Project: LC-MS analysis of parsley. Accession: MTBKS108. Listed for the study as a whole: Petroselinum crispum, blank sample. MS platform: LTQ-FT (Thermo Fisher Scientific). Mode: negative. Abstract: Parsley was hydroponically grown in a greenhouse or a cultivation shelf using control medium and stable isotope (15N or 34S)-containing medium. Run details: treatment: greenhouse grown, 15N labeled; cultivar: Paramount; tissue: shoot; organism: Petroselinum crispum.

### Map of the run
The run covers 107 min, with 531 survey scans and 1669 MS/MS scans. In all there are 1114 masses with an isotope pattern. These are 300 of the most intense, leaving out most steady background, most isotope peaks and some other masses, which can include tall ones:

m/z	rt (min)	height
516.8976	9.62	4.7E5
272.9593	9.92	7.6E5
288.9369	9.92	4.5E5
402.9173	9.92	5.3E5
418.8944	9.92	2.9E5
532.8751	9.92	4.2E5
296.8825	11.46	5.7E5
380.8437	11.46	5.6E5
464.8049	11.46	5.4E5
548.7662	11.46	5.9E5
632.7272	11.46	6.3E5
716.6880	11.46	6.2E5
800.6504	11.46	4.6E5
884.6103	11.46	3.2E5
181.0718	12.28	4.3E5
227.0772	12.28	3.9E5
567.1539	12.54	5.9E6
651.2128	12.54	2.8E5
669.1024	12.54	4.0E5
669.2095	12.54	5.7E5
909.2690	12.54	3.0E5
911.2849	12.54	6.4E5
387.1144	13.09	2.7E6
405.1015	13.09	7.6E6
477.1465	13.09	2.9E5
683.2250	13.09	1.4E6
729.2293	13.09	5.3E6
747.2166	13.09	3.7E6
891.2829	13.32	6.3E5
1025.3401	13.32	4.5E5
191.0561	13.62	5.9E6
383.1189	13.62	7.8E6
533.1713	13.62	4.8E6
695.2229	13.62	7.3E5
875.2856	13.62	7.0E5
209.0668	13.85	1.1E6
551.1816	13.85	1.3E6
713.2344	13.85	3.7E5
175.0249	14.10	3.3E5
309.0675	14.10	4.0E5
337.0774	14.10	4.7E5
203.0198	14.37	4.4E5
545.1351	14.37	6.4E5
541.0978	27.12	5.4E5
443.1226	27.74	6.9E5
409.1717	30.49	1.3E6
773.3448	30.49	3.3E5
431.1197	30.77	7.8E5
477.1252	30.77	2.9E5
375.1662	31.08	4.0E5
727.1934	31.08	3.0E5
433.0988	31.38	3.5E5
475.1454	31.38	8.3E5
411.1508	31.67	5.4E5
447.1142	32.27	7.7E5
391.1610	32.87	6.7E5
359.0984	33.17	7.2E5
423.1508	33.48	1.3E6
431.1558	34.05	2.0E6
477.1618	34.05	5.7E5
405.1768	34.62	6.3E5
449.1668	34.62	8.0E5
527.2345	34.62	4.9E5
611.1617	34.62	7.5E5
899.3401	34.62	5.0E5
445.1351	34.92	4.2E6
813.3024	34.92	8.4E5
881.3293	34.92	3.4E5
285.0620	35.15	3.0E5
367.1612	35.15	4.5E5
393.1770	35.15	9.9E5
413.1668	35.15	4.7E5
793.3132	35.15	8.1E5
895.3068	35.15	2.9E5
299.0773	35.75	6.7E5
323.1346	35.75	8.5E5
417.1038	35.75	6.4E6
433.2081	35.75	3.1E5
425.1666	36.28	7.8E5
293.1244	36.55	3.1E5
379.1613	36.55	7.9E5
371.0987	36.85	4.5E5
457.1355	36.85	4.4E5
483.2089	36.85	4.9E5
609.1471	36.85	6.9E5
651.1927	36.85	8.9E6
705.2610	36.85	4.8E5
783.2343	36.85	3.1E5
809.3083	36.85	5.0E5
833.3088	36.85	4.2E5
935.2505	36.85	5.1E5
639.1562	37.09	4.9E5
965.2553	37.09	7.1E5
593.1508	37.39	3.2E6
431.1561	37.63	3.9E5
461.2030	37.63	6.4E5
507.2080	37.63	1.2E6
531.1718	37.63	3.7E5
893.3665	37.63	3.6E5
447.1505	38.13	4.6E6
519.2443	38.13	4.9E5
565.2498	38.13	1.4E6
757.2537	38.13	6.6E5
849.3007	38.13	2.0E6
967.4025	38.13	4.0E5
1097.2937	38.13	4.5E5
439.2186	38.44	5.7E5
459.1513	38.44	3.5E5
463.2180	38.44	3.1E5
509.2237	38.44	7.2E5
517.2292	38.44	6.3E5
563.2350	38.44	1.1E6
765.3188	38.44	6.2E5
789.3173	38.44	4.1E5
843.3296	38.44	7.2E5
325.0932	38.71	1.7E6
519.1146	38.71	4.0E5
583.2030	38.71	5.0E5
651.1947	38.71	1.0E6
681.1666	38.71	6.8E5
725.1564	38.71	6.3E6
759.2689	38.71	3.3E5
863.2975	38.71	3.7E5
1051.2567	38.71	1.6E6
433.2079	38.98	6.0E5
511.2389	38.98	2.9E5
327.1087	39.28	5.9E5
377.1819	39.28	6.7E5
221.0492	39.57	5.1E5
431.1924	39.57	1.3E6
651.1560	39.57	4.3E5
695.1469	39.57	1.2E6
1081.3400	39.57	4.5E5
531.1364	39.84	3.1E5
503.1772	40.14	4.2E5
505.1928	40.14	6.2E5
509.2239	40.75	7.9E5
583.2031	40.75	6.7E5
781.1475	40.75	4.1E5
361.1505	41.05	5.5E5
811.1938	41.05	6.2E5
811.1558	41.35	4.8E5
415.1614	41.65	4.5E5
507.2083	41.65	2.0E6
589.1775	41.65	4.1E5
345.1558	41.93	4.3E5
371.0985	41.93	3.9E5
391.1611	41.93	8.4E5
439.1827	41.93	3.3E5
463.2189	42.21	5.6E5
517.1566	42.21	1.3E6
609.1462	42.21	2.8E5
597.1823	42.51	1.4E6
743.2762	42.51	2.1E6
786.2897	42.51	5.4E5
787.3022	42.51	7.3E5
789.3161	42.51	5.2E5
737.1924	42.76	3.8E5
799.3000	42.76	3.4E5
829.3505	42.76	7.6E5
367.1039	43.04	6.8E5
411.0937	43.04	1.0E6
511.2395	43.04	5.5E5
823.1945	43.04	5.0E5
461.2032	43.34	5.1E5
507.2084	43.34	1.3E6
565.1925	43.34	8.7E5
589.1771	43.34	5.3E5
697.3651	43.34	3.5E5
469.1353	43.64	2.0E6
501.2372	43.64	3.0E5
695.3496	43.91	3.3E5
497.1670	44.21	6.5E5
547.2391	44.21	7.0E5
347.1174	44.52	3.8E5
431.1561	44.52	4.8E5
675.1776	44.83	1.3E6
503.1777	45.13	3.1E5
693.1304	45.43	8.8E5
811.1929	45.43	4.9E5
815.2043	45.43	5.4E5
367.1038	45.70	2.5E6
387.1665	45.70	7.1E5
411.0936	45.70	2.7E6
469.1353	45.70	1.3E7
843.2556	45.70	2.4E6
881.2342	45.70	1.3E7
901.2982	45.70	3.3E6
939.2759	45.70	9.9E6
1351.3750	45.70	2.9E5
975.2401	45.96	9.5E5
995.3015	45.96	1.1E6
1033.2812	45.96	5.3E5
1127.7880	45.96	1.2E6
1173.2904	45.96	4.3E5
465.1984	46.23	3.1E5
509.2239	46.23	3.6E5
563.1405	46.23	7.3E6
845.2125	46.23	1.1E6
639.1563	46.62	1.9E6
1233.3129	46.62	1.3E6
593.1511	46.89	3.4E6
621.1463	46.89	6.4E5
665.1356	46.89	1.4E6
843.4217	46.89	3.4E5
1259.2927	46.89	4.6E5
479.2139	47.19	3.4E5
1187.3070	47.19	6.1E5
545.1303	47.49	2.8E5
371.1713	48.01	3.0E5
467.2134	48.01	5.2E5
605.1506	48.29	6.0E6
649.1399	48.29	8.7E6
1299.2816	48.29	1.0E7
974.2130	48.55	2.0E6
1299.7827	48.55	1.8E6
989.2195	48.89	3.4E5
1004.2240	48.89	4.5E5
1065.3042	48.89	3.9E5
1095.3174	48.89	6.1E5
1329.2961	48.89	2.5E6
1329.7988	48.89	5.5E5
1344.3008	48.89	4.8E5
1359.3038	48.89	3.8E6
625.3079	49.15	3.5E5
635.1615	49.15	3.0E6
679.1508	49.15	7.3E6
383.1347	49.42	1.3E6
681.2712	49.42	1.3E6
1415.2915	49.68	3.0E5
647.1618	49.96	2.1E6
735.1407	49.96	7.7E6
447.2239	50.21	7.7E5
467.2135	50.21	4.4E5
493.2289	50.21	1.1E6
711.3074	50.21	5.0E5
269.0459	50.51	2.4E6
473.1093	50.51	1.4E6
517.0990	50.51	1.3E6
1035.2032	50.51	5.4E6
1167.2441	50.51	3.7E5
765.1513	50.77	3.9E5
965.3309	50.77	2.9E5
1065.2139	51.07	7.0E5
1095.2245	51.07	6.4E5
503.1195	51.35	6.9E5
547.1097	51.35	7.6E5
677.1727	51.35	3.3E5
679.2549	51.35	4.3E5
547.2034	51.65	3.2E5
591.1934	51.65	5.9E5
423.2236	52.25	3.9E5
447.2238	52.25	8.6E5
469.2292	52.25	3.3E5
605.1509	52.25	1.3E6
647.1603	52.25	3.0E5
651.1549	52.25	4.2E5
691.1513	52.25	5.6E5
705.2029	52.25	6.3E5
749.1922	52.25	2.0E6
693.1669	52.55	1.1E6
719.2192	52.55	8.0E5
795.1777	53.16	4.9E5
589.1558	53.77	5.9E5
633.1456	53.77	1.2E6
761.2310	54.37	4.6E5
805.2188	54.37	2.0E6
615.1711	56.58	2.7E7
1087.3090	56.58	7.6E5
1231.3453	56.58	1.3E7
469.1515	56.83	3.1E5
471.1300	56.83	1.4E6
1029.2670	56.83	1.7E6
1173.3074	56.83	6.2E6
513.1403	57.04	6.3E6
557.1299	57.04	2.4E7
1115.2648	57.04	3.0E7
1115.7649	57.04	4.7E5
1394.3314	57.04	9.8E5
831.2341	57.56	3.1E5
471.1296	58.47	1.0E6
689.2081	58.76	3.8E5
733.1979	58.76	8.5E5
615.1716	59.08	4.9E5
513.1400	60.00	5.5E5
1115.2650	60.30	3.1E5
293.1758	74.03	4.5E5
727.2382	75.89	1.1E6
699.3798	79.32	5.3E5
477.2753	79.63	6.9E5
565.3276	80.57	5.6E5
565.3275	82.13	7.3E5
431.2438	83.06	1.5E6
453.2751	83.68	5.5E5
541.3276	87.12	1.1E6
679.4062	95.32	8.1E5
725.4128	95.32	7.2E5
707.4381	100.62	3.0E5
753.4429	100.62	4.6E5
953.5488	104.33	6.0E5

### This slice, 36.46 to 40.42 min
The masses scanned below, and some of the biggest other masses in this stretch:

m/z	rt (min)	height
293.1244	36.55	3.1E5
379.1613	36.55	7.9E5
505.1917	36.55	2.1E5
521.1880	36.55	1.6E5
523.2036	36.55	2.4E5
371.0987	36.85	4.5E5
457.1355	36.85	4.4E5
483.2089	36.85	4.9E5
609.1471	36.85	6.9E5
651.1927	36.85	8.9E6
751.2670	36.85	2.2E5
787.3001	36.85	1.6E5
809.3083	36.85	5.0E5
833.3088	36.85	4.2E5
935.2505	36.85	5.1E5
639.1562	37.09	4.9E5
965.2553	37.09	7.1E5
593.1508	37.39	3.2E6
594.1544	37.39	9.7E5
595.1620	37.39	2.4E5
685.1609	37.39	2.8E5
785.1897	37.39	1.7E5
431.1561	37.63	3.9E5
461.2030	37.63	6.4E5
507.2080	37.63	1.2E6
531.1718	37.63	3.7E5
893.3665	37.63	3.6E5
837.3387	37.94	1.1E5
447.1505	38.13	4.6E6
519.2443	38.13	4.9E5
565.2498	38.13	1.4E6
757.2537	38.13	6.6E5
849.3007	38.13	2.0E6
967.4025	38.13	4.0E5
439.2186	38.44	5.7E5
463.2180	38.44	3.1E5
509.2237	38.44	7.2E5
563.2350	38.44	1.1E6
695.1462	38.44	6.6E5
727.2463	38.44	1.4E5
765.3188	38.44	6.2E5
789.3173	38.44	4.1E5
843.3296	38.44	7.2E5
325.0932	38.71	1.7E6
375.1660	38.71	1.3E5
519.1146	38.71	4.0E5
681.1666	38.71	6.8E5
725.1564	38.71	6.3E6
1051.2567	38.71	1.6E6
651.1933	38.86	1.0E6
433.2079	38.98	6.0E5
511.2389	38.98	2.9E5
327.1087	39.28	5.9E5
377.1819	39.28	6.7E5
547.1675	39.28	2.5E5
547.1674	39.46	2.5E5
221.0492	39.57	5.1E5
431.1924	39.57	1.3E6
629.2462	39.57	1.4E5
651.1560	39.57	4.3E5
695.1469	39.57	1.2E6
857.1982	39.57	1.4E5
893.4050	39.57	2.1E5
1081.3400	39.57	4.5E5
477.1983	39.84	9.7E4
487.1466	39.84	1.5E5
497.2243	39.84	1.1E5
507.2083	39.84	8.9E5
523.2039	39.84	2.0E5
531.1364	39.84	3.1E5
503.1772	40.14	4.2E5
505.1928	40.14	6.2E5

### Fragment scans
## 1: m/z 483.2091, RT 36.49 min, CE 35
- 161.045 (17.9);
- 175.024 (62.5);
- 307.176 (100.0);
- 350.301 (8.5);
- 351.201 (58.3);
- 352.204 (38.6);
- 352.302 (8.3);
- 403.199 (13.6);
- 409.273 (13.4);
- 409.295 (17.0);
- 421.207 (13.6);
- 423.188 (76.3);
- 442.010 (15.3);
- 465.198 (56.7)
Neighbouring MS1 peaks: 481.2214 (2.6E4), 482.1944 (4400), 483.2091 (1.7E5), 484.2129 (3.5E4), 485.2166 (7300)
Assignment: Ion formula C20H35O13-; adduct and structure open. Confidence 0.95.
Annotated peaks:
- 465.198: C20H33O12-
- 423.188: C18H31O11-
- 421.207: C19H33O10-
- 403.199: C19H31O9-
- 351.201: C16H31O8-
- 307.176: C14H27O7-
- 175.024: C6H7O6-
- 161.045: C6H9O5-

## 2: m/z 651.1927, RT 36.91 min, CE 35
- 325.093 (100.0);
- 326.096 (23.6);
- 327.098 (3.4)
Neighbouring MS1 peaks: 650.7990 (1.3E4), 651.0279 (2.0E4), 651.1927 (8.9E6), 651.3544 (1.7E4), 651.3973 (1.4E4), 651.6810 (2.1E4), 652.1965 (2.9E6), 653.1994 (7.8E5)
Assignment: Ion formula C30H35O16-; adduct and structure open. Confidence 0.96.
Annotated peaks:
- 325.093: C15H17O8-

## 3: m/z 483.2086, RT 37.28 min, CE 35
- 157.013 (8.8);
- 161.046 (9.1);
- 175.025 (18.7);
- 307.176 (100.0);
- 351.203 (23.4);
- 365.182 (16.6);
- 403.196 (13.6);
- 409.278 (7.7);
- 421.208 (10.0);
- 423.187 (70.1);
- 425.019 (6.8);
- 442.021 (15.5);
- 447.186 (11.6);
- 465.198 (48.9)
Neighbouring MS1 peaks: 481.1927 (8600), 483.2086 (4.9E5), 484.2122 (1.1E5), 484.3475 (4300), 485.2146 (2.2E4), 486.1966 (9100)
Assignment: Ion formula C20H35O13-; adduct and structure open. Confidence 0.95.
Annotated peaks:
- 465.198: C20H33O12-
- 447.186: C20H31O11-
- 423.187: C18H31O11-
- 421.208: C19H33O10-
- 403.196: C19H31O9-
- 365.182: C16H29O9-
- 351.203: C16H31O8-
- 307.176: C14H27O7-
- 175.025: C6H7O6-
- 161.046: C6H9O5-
- 157.013: C6H5O5-

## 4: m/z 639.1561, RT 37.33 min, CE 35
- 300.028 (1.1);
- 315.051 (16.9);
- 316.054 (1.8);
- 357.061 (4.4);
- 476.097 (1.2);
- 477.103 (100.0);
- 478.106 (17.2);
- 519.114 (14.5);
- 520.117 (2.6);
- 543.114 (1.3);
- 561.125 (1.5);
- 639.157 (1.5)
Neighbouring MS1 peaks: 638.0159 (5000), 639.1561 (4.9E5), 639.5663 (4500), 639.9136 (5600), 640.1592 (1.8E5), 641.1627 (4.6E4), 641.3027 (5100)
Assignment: [M-H]- of C28H32O17; probably Isorhamnetin-3,7-di-O-glucoside, COc1cc(-c2oc3cc(OC4OC(CO)C(O)C(O)C4O)cc(O)c3c(=O)c2OC2OC(CO)C(O)C(O)C2O)ccc1O or a near isomer. Confidence 0.83.
Annotated peaks:
- 639.157: precursor
- 519.114: C24H23O13-
- 477.103: C22H21O12-
- 357.061: C18H13O8-
- 315.051: C16H11O7-

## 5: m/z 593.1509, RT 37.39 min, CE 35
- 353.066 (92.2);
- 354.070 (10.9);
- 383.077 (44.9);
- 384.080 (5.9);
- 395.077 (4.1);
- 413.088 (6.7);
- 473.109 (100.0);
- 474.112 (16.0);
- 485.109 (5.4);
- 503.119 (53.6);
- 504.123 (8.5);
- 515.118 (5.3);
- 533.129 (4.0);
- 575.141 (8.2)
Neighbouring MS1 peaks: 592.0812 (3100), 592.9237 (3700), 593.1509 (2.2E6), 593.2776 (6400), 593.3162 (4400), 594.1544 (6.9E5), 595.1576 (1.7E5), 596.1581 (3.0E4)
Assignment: [M-H]-, C27H30O15, OC1C(CO)OC(c2c(O)c(C3OC(CO)C(O)C(O)C3O)c3oc(-c4ccc(O)cc4)cc(=O)c3c2O)C(O)C1O, Vicenin 2 [level 2].
Annotated peaks:
- 575.141: C27H27O14-
- 515.118: C25H23O12-
- 503.119: C24H23O12-
- 485.109: C24H21O11-
- 473.109: C23H21O11-
- 413.088: C21H17O9-
- 395.077: C21H15O8-
- 383.077: C20H15O8-
- 353.066: C19H13O7-

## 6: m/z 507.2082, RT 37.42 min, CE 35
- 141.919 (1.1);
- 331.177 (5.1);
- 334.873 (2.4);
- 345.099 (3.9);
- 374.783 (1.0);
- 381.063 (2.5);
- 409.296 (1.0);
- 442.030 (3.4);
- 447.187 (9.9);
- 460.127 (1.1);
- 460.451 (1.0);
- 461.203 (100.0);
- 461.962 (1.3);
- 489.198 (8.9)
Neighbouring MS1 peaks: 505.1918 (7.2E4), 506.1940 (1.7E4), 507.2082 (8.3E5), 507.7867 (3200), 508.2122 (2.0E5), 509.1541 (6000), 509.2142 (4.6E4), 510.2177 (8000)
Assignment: Ion formula C22H35O13-; adduct and structure open. Confidence 0.98.
Annotated peaks:
- 489.198: C22H33O12-
- 461.203: C21H33O11-
- 447.187: C20H31O11-
- 331.177: C16H27O7-

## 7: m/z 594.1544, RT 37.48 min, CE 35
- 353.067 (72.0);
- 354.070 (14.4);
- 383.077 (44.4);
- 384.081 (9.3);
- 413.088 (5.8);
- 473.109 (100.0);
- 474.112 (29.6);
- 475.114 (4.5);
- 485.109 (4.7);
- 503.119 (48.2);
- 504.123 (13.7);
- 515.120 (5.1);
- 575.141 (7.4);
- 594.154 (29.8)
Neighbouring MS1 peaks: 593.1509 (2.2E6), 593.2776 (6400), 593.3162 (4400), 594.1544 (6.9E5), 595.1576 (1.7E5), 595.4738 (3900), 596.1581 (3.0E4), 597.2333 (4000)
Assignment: [M-H]- of C27H30O15; probably Vicenin 2, O=c1cc(-c2ccc(O)cc2)oc2c(C3OC(CO)C(O)C(O)C3O)c(O)c(C3OC(CO)C(O)C(O)C3O)c(O)c12 or a near isomer. What was isolated is the M+1 isotope of that ion. Confidence 0.90.

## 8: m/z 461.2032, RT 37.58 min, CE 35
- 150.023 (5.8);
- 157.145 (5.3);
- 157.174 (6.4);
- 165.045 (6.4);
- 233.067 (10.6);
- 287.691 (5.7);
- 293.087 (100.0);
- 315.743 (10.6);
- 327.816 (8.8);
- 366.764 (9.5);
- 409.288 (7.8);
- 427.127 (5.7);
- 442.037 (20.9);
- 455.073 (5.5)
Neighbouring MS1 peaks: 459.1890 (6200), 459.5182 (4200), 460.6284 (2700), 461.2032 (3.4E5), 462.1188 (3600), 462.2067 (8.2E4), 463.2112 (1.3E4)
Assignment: Elutes with scan 6, whose fragments include this mass, so it may be a piece broken off in the ion source. Going by this scan only: Tentative composition C21H33O11-. Confidence 0.81.
Annotated peaks:
- 293.087: C11H17O9-
- 233.067: C9H13O7-
Chance of each structure for C21H34O11 [M-H]-:
- CC1(C)C2CC(=O)C1(C)C(OC1OC(COC3OCC(O)(CO)C3O)C(O)C(O)C1O)C2 0.07
- CC12C=CC(OC3OC(COC4OCC(O)(CO)C4O)C(O)C(O)C3O)(CC1)C(C)(C)O2 (in silico) 0.03
- something else 0.90

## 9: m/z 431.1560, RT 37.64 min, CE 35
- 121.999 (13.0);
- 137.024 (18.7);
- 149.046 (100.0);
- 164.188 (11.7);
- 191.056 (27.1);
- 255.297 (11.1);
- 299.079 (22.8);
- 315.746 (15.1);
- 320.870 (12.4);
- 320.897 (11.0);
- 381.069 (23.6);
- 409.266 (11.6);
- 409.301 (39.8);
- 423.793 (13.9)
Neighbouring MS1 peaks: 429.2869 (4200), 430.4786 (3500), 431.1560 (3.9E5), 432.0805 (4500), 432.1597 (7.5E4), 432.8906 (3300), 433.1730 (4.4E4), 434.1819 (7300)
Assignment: Likely formula C19H28O11 ([M-H]-, ion C19H27O11-). Much of the strong signal is not assigned to this ion.

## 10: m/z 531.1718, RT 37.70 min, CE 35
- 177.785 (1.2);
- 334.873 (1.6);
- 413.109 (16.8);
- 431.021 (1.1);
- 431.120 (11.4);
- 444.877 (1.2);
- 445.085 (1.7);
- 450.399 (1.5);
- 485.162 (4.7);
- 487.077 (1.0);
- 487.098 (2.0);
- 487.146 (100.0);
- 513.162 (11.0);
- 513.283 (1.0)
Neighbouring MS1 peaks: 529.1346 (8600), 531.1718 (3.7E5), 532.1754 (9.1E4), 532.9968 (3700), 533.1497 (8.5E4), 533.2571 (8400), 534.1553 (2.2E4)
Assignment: Ion C23H31O14-; neutral C23H32O14, RDBE 8; structure open.
Annotated peaks:
- 513.162: C23H29O13-
- 487.146: C21H27O13-
- 431.120: C18H23O12-
- 413.109: C18H21O11-

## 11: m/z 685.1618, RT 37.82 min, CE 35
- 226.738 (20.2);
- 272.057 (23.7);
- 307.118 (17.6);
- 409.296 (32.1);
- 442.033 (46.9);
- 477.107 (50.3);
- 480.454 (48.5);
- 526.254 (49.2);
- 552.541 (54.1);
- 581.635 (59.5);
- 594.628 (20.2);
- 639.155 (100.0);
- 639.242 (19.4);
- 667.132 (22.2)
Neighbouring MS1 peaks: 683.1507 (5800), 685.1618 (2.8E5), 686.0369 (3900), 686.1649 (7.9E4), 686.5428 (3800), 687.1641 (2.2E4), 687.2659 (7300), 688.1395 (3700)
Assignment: Tentative composition C29H33O19-. Much of the strong signal is not assigned to this ion.

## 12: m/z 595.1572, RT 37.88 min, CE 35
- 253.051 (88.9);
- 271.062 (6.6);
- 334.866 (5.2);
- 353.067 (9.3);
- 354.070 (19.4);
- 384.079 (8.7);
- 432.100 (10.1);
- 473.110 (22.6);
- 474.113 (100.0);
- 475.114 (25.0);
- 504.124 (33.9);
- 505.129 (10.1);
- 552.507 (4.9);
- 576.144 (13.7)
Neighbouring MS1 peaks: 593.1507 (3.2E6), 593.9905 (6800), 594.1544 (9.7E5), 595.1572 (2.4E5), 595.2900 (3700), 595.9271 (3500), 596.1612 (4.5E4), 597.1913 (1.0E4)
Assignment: Tentative composition C27H29O15-. What was isolated is the M+2 isotope of that ion.

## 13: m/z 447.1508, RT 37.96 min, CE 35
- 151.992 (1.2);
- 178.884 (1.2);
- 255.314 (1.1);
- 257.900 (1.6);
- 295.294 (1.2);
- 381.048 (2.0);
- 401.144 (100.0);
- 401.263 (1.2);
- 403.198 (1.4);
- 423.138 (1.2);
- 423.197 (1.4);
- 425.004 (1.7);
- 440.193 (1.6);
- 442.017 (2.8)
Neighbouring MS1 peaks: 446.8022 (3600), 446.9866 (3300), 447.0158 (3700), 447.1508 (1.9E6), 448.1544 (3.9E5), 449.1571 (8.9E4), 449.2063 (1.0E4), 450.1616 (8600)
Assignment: Tentative composition C19H27O12-. Confidence 0.78.
Annotated peaks:
- 401.144: C18H25O10-

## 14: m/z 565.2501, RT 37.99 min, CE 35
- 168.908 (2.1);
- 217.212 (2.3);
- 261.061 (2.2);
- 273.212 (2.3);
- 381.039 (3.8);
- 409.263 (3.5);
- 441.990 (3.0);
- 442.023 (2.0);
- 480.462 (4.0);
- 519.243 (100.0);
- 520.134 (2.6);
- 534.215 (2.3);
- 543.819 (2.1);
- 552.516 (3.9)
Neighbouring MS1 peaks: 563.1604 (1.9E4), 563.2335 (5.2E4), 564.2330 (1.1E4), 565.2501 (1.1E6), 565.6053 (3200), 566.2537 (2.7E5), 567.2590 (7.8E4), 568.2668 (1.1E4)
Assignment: Tentative composition C25H41O14-. Confidence 0.81.
Annotated peaks:
- 519.243: C24H39O12-

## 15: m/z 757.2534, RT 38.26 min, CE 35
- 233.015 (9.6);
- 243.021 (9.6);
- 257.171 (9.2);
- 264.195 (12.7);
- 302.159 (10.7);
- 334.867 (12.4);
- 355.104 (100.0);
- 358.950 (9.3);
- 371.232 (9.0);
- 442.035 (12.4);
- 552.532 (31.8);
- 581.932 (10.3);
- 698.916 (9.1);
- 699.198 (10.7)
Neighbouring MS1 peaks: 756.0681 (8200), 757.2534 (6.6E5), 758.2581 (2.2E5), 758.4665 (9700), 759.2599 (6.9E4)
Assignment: Tentative composition C34H45O19-. A better scan would help confirm this. Confidence 0.76.
Annotated peaks:
- 355.104: C16H19O9-

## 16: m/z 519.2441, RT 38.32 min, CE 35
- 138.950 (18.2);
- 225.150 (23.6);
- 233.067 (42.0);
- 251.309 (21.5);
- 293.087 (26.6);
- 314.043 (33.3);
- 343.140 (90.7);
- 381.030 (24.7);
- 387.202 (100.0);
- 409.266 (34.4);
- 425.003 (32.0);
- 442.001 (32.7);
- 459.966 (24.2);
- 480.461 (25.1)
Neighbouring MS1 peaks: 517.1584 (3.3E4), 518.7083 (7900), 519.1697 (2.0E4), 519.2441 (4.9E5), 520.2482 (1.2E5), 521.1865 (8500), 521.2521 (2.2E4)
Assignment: This mass peaks at the same time as that of scan 14, which has this ion among its fragments, so it may be a piece formed before the scan. Without that clue: Tentative composition C24H39O12-. Much of the strong signal is not assigned to this ion.

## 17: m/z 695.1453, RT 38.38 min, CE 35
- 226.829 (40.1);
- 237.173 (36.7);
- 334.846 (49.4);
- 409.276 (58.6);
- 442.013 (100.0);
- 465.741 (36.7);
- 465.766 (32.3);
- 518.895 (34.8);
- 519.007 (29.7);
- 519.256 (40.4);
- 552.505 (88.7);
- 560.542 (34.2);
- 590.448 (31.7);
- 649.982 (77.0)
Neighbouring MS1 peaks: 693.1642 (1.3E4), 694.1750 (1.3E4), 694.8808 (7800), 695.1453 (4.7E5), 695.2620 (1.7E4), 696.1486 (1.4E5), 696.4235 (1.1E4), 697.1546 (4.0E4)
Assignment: Ion formula C30H31O19-; adduct and structure open. A better scan would help confirm this. Much of the strong signal is not assigned to this ion.

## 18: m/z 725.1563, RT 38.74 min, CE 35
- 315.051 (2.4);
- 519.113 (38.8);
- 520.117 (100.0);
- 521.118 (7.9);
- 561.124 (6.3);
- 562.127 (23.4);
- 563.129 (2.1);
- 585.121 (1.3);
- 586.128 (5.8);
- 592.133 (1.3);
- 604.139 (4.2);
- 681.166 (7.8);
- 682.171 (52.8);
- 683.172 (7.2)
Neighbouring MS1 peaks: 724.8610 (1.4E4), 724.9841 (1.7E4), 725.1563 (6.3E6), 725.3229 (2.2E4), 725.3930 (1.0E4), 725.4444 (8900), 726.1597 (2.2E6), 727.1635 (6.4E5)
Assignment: Likely formula C31H34O20 ([M-H]-, ion C31H33O20-). Much of the strong signal is not assigned to this ion.

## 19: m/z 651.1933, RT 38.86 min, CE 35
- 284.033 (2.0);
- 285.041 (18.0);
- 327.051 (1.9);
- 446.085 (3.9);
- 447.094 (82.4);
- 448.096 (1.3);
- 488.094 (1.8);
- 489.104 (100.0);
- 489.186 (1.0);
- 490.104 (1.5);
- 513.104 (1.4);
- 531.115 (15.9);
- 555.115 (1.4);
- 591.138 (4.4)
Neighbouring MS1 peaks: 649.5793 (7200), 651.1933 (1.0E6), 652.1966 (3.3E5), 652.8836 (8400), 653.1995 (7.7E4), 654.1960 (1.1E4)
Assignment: Tentative composition C30H35O16-. Confidence 0.79.
Annotated peaks:
- 531.115: C25H23O13-
- 489.104: C23H21O12-
- 447.094: C21H19O11-
- 285.041: C15H9O6-

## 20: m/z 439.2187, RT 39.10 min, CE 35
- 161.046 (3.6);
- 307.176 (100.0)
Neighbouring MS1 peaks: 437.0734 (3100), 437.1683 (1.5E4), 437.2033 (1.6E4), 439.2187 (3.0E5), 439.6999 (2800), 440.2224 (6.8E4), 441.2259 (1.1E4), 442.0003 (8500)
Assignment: Tentative composition C19H35O11-. Confidence 0.69.
Annotated peaks:
- 307.176: C14H27O7-

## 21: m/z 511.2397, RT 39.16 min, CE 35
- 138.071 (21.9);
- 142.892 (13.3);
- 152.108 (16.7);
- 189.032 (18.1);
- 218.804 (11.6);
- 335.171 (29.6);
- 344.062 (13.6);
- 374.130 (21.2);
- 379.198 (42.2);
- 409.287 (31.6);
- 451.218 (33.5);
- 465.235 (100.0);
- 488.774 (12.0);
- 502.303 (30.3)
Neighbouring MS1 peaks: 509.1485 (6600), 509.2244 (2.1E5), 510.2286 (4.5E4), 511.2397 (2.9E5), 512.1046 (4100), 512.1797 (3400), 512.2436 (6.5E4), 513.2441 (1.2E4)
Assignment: Ion formula C22H39O13-; adduct and structure open.

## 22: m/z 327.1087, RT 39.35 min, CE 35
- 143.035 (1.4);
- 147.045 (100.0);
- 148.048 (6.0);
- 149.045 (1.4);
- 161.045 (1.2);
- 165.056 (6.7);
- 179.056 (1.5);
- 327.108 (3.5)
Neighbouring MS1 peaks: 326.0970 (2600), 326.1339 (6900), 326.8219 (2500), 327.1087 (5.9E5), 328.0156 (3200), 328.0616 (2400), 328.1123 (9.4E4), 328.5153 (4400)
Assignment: Likely formula C15H20O8 ([M-H]-, ion C15H19O8-). Confidence 0.98.
Annotated peaks:
- 327.108: precursor
- 165.056: C9H9O3-
- 147.045: C9H7O2-

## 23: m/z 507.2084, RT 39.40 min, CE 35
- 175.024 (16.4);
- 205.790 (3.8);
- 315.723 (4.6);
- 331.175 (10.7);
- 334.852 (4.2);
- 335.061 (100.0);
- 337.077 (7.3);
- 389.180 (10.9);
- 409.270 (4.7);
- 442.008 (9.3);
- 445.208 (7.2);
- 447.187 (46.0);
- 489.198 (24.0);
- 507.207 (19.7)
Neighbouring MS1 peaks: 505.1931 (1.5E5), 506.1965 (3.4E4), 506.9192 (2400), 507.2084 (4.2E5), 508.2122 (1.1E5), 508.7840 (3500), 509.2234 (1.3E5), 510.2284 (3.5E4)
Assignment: Tentative composition C22H35O13-. Confidence 0.80.
Annotated peaks:
- 507.207: precursor
- 489.198: C22H33O12-
- 447.187: C20H31O11-
- 445.208: C21H33O10-
- 389.180: C18H29O9-
- 337.077: C12H17O11-
- 335.061: C12H15O11-
- 331.175: C16H27O7-
- 175.024: C6H7O6-

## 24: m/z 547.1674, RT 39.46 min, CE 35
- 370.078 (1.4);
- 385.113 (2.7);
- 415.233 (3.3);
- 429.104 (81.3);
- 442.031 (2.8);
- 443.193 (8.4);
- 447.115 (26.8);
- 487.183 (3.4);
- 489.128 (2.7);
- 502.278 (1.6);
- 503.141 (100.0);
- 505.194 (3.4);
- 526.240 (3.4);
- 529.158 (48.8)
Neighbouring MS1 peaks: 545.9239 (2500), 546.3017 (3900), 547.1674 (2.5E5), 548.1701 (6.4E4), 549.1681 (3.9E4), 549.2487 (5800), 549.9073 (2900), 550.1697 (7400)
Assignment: Tentative formulas, best first: C23H31O15-, score 0.87. Assuming C23H31O15-: fragments: 529.158 C23H29O14-, 503.141 C21H27O14-, 447.115 C18H23O13-, 429.104 C18H21O12-. Neutral losses: H2O to 529.158.

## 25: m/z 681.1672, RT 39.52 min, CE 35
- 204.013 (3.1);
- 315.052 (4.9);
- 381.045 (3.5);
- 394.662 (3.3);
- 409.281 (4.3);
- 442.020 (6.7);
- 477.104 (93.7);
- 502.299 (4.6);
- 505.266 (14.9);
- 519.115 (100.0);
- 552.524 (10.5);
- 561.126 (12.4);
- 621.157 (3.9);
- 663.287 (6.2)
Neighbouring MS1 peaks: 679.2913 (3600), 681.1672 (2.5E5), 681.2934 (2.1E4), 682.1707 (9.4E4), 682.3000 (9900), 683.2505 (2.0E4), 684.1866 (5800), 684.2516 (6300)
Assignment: Likely formula C30H34O18 ([M-H]-, ion C30H33O18-). Confidence 0.80. Class: Flavonoids.
Annotated peaks:
- 561.126: C26H25O14-
- 519.115: C24H23O13-
- 477.104: C22H21O12-
- 315.052: C16H11O7-

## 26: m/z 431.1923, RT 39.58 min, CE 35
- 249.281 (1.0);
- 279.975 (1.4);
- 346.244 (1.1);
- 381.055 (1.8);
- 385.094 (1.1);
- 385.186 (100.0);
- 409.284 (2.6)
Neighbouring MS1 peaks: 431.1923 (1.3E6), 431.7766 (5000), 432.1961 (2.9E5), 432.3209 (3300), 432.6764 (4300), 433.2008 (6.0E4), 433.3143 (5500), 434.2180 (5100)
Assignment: Ion formula C20H31O10-; adduct and structure open. Confidence 0.97.
Annotated peaks:
- 385.186: C19H29O8-

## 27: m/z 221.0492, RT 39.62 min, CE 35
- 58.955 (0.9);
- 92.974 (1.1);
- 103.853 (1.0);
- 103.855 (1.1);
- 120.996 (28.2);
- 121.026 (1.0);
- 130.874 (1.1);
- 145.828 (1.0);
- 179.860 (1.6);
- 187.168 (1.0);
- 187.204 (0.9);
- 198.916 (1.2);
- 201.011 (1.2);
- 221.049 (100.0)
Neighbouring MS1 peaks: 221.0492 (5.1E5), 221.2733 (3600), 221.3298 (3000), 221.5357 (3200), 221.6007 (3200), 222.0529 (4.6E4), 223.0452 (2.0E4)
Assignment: Tentative formulas, best first: C8H13O5S-, score 0.12.

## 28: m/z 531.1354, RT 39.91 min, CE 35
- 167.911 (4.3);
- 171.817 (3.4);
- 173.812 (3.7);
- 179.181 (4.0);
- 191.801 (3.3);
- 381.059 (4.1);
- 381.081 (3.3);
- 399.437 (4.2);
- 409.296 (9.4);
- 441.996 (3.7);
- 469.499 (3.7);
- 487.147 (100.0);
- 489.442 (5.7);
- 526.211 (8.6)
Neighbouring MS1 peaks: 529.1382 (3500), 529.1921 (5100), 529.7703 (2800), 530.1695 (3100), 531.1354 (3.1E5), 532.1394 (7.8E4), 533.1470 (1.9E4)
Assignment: Tentative composition C22H27O15-. Confidence 0.57.
Annotated peaks:
- 487.147: C21H27O13-

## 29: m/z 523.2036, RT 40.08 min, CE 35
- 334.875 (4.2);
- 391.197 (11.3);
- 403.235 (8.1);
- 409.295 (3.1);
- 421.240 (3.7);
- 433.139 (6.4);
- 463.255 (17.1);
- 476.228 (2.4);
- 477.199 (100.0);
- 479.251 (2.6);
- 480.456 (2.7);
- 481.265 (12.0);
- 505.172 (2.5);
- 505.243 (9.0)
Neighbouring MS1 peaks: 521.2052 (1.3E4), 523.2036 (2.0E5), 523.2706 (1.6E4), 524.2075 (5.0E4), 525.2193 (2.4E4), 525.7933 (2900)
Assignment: Tentative composition C22H35O14-. A better scan would help confirm this. Confidence 0.80.
Annotated peaks:
- 477.199: C21H33O12-
- 391.197: C18H31O9-

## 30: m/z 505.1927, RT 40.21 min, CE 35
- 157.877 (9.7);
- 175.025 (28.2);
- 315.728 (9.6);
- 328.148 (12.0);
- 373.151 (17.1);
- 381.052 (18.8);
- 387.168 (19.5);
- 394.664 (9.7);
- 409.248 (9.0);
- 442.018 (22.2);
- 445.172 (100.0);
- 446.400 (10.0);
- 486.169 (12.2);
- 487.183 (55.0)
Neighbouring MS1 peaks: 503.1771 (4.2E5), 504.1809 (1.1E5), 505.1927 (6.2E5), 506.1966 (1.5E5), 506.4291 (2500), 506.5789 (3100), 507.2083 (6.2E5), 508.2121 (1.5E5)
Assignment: Ion formula C22H33O13-; adduct and structure open. Confidence 0.96.
Annotated peaks:
- 487.183: C22H31O12-
- 445.172: C20H29O11-
- 387.168: C18H27O9-
- 373.151: C17H25O9-
- 175.025: C6H7O6-

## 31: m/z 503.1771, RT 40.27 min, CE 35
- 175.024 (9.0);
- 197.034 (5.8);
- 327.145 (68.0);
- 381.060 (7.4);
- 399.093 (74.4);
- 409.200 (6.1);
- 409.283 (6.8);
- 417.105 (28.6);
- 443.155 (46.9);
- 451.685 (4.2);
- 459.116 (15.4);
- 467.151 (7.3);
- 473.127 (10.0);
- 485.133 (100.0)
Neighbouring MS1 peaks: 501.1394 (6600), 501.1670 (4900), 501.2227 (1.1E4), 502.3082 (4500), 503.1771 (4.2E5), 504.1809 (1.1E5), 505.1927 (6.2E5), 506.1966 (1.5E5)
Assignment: Neutral losses: C2H4O2 to 443.155, C6H8O6 to 327.145.

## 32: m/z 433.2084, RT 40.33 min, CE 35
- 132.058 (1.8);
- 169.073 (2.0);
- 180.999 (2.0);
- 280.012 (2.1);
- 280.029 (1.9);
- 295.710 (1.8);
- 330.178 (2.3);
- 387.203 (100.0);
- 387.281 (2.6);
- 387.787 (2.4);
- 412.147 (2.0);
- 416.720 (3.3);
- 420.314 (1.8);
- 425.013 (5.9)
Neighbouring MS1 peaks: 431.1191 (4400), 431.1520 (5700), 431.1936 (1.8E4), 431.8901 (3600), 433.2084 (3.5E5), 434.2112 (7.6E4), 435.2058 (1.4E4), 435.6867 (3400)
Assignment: Tentative composition C20H33O10-. Confidence 0.57.
Annotated peaks:
- 387.203: C19H31O8-

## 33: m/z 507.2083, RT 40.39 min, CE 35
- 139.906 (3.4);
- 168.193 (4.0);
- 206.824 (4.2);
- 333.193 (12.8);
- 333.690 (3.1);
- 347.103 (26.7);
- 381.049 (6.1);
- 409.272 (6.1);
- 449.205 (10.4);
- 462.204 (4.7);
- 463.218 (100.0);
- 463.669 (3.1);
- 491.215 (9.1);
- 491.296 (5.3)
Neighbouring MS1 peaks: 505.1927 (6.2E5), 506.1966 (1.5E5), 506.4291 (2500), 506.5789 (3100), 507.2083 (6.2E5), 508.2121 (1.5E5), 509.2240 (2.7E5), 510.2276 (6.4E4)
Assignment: Tentative composition C22H35O13-. Confidence 0.85.
Annotated peaks:
- 463.218: C21H35O11-
- 333.193: C16H29O7-

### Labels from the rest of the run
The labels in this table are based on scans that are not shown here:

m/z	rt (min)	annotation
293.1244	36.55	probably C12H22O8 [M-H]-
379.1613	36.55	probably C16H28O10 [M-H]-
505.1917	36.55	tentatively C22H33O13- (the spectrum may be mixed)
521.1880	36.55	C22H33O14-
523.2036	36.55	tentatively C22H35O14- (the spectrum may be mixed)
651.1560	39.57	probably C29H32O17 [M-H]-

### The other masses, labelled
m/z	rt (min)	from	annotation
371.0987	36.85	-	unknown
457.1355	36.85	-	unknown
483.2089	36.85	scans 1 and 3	C20H35O13-
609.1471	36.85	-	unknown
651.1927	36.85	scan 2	C30H35O16-
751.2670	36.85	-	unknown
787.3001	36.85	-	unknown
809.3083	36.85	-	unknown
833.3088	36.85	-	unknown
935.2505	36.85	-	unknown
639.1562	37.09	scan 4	likely Isorhamnetin-3,7-di-O-glucoside or an isomer, C28H32O17 [M-H]-
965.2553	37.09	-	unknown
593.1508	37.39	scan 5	putatively Vicenin 2, C27H30O15 [M-H]-
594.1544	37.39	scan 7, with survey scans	probably an isotope peak of 593.1508
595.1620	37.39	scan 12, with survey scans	probably an isotope peak of 593.1508
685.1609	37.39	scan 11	tentatively C29H33O19- (the spectrum may be mixed)
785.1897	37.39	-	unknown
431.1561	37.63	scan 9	probably C19H28O11 [M-H]- (the spectrum may be mixed)
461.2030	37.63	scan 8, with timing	C21H33O11-, probably an in-source fragment of the molecule that gives 507.2080 (C22H35O13-)
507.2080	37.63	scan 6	C22H35O13-
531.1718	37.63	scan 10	C23H31O14-
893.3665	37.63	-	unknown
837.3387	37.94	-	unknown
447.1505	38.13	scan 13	tentatively C19H27O12-
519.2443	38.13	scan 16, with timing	C24H39O12-, probably an in-source fragment of the molecule that gives 565.2498 (tentatively C25H41O14-)
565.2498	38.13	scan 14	tentatively C25H41O14-
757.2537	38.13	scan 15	tentatively C34H45O19-
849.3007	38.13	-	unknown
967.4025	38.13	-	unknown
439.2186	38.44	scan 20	tentatively C19H35O11-
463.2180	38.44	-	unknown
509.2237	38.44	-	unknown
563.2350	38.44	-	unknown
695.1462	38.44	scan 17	probably C30H31O19- (the spectrum may be mixed)
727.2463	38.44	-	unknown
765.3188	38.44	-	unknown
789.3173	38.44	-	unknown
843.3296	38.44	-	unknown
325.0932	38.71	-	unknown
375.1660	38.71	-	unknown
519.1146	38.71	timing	probably an in-source fragment of the molecule that gives 725.1564 (C31H34O20)
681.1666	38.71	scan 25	probably C30H34O18 [M-H]-
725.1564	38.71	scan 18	probably C31H34O20 [M-H]- (the spectrum may be mixed)
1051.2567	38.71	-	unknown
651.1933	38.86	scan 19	tentatively C30H35O16-
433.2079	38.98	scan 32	tentatively C20H33O10-
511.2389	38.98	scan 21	probably C22H39O13-
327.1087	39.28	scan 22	probably C15H20O8 [M-H]-
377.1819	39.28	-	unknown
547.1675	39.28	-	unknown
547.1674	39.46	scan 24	unknown
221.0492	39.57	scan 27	unknown
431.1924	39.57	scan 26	C20H31O10-
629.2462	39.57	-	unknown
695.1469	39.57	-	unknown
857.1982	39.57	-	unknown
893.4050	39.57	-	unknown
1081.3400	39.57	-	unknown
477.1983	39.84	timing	probably an in-source fragment of the molecule that gives 523.2039 (tentatively C22H35O14-)
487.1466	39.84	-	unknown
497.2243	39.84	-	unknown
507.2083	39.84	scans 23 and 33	tentatively C22H35O13-
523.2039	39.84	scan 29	tentatively C22H35O14-
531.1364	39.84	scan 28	tentatively C22H27O15-
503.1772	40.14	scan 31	unknown
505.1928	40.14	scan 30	C22H33O13-

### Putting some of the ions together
- At 38.71 min, 2 masses probably come from one molecule, C31H34O20: 725.1564 [M-H]- and 519.1146 fragment.